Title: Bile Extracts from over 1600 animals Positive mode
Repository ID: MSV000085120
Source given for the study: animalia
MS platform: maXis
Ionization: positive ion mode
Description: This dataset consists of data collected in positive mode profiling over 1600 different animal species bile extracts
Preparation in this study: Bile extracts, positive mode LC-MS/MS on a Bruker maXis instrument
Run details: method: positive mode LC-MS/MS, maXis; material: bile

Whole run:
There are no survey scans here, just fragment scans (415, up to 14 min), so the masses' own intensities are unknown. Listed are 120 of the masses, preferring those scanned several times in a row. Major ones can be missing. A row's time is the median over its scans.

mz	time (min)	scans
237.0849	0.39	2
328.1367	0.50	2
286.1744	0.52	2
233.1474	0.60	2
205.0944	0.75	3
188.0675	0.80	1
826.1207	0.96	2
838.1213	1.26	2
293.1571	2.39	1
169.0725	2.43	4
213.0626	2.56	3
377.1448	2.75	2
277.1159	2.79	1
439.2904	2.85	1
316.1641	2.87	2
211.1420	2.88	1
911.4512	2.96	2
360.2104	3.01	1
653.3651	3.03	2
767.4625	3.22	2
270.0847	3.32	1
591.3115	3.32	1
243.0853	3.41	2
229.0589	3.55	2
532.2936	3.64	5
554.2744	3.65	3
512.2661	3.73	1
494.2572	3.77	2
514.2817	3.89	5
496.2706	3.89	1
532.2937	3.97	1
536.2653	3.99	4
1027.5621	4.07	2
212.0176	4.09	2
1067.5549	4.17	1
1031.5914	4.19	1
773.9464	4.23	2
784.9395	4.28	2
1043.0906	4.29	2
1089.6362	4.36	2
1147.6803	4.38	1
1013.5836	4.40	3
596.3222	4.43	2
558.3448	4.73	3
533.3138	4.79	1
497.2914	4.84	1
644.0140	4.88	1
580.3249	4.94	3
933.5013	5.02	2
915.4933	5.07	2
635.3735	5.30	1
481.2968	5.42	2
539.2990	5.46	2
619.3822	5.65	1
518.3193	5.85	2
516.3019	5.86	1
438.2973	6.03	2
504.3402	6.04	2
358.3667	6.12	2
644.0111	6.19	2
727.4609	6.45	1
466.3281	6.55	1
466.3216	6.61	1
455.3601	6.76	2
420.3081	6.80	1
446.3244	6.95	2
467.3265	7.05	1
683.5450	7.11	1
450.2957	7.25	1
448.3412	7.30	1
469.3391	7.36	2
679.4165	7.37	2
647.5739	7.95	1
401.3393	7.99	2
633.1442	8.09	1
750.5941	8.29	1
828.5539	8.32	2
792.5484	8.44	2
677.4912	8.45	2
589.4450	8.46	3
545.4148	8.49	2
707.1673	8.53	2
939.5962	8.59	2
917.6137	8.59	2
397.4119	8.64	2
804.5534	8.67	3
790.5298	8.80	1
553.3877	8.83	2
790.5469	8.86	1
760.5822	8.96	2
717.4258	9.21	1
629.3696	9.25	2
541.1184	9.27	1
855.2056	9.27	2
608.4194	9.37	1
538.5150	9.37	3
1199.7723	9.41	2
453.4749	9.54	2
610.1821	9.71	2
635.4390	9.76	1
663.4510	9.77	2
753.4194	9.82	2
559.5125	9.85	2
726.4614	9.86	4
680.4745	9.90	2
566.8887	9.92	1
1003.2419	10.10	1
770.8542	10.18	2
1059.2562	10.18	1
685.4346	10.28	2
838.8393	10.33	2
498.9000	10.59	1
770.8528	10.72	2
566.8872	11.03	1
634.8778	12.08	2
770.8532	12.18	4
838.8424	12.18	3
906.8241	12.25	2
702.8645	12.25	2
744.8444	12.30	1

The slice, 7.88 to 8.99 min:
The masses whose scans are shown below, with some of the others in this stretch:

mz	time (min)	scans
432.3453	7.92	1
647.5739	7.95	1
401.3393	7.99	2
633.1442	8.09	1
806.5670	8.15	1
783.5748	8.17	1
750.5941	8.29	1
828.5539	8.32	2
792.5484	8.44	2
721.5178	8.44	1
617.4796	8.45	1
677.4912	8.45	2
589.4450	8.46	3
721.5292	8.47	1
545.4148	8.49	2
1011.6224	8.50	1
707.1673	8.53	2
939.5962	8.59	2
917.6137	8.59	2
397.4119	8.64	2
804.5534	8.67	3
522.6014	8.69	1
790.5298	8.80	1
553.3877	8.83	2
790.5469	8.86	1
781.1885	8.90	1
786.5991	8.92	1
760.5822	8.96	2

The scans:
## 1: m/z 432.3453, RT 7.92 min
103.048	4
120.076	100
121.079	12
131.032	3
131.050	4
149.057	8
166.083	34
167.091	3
Composition C27H46NO3+; not identified further. A better scan would help confirm this. Much of the strong signal is not assigned to this ion.

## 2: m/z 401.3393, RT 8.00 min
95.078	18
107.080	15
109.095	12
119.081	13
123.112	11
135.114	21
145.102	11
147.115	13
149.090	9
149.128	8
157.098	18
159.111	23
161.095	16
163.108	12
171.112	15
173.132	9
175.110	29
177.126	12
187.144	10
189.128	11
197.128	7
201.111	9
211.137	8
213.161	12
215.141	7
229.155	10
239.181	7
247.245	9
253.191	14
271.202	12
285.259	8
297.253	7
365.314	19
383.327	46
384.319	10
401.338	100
Composition C27H45O2+; not identified further.

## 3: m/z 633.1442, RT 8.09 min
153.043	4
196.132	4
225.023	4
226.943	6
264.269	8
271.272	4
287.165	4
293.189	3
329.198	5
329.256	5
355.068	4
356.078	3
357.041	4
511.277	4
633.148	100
Likely siloxane background ion. A better scan would help confirm this. Confidence 0.92.

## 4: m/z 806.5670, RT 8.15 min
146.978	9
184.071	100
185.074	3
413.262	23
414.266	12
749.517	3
C46H81NO8P+; most likely C46H80NO8P as [M+H]+. No structure assigned. A better scan would help confirm this. Confidence 0.84.
Assigned peaks: 184.071 C5H15NO4P+

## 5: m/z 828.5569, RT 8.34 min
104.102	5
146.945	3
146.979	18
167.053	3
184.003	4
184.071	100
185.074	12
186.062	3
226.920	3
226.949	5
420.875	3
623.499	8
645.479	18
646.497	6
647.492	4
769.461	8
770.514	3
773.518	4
Ion formula probably C46H80NNaO8P+. Confidence 0.86. Likely class: Glycerophospholipids. A better scan would help confirm this.

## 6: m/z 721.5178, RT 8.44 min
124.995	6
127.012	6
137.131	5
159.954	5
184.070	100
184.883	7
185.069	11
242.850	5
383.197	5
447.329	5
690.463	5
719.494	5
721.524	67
Ion formula probably C41H74N2O6P+. A better scan would help confirm this.

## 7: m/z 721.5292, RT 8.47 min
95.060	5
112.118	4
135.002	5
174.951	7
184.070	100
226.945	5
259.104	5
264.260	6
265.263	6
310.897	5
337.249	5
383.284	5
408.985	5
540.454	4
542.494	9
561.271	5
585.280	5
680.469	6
Ion formula probably C41H74N2O6P+. A better scan would help confirm this.

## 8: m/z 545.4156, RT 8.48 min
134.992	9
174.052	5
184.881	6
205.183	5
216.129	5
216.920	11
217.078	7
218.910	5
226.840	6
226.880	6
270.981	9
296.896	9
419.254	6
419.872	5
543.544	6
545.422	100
Ion formula probably C32H58NaO5+. A better scan would help confirm this.

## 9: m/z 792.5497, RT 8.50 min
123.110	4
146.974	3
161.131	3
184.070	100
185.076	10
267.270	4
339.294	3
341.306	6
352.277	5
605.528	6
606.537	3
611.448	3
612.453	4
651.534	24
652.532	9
Composition C45H79NO8P+; not identified further.

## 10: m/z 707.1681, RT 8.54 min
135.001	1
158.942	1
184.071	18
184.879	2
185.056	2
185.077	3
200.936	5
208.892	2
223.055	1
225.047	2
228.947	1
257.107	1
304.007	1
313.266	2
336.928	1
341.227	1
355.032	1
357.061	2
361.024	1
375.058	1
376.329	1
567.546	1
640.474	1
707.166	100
Likely siloxane background ion. A better scan would help confirm this. Confidence 0.93.

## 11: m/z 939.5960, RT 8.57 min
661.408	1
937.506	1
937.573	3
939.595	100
Ion formula probably C49H89NaO13P+. A better scan would help confirm this.

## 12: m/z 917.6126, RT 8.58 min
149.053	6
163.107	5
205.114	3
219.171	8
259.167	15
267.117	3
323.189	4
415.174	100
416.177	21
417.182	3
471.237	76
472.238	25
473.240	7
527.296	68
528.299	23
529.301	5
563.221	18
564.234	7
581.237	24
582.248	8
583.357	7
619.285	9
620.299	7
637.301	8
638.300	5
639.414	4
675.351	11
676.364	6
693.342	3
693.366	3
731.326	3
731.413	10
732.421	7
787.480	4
Tentatively CC(C)(C)c1cc(CCC(=O)OCC(CO)(COC(=O)CCc2cc(C(C)(C)C)c(O)c(C(C)(C)C)c2)COC(=O)CCc2cc(C(C)(C)C)c(O)c(C(C)(C)C)c2)cc(C(C)(C)C)c1O (C56H84O10, [M+H]+). A better scan would help confirm this. Confidence 0.65.
Chance of each structure for C56H84O10 [M+H]+: CC(C)(C)c1cc(CCC(=O)OCC(CO)(COC(=O)CCc2cc(C(C)(C)C)c(O)c(C(C)(C)C)c2)COC(=O)CCc2cc(C(C)(C)C)c(O)c(C(C)(C)C)c2)cc(C(C)(C)C)c1O: 0.65; something else: 0.35
Assigned peaks: 731.413 C44H59O9+ (loss of C12H26O); 675.351 C40H51O9+; 637.301 C36H45O10+; 619.285 C36H43O9+; 583.357 C35H51O7+; 581.237 C32H37O10+; 563.221 C32H35O9+; 527.296 C31H43O7+; 471.237 C27H35O7+; 415.174 C23H27O7+; 323.189 C18H27O5+; 259.167 C17H23O2+

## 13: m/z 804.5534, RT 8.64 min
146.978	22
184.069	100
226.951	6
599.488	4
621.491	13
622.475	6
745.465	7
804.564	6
Composition C46H79NO8P+; not identified further.

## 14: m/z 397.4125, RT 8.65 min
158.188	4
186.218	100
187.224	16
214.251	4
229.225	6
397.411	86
Composition C25H53N2O+; not identified further. A better scan would help confirm this. Much of the strong signal is not assigned to this ion.

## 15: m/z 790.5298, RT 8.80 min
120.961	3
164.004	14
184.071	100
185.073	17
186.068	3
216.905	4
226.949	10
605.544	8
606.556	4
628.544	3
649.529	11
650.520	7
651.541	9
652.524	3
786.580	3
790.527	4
Ion formula probably C45H77NO8P+. A better scan would help confirm this. Confidence 0.70.
Assigned peaks: 790.527 C45H77NO8P+ precursor; 649.529 C40H74O4P+ (loss of C5H3NO4); 606.556 C42H72NO+ (loss of C3H5O7P)

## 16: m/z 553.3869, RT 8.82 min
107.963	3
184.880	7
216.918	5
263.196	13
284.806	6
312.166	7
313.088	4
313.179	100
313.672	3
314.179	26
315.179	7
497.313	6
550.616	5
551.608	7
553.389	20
Ion formula probably C30H58NaO5S+. Confidence 0.67.
Chance of each structure for C30H58O5S [M+Na]+: Didodecyl 3,3'-sulphinylbispropionate, CCCCCCCCCCCCOC(=O)CC[S+]([O-])CCC(=O)OCCCCCCCCCCCC: 0.35; something else: 0.65
Assigned peaks: 553.389 C30H58NaO5S+ precursor; 313.179 C15H30NaO3S+; 263.196 C15H28NaO2+

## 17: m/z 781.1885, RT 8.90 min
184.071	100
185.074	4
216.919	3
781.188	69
Likely siloxane background ion. A better scan would help confirm this. Confidence 0.89.

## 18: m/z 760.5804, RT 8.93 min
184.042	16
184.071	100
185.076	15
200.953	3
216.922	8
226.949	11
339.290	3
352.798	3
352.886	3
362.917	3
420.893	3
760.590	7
C42H83NO8P+; most likely C42H82NO8P as [M+H]+. No structure assigned. Confidence 0.86. Likely class: Glycerophospholipids. A better scan would help confirm this.
Assigned peaks: 760.590 C42H83NO8P+ precursor; 184.071 C5H15NO4P+

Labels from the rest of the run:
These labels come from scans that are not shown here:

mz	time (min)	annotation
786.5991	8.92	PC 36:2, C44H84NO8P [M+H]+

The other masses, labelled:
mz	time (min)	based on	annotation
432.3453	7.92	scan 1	probably C27H46NO3+ (the spectrum may be mixed)
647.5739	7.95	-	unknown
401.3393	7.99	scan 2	probably C27H45O2+
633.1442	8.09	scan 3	probably a siloxane background ion
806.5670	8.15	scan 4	probably C46H80NO8P [M+H]+
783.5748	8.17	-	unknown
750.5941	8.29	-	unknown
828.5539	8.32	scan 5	tentatively C46H80NNaO8P+
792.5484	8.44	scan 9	probably C45H79NO8P+
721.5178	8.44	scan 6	tentatively C41H74N2O6P+
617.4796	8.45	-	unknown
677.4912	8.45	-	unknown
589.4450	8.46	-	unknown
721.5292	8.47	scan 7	tentatively C41H74N2O6P+
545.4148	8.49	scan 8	tentatively C32H58NaO5+
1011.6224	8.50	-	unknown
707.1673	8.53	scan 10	probably a siloxane background ion
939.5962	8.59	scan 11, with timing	tentatively C49H89NaO13P+, though it may just be [M+Na]+ of the molecule that gives 917.6137 (C56H84O10), usually a lab contaminant
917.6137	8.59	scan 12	tentatively CC(C)(C)c1cc(CCC(=O)OCC(CO)(COC(=O)CCc2cc(C(C)(C)C)c(O)c(C(C)(C)C)c2)COC(=O)CCc2cc(C(C)(C)C)c(O)c(C(C)(C)C)c2)cc(C(C)(C)C)c1O, C56H84O10 [M+H]+, usually a lab contaminant
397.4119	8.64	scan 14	probably C25H53N2O+ (the spectrum may be mixed)
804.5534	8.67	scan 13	probably C46H79NO8P+
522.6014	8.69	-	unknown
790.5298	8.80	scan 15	tentatively C45H77NO8P+
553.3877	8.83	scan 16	tentatively C30H58NaO5S+
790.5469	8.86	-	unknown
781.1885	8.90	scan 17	probably a siloxane background ion
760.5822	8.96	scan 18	probably C42H82NO8P [M+H]+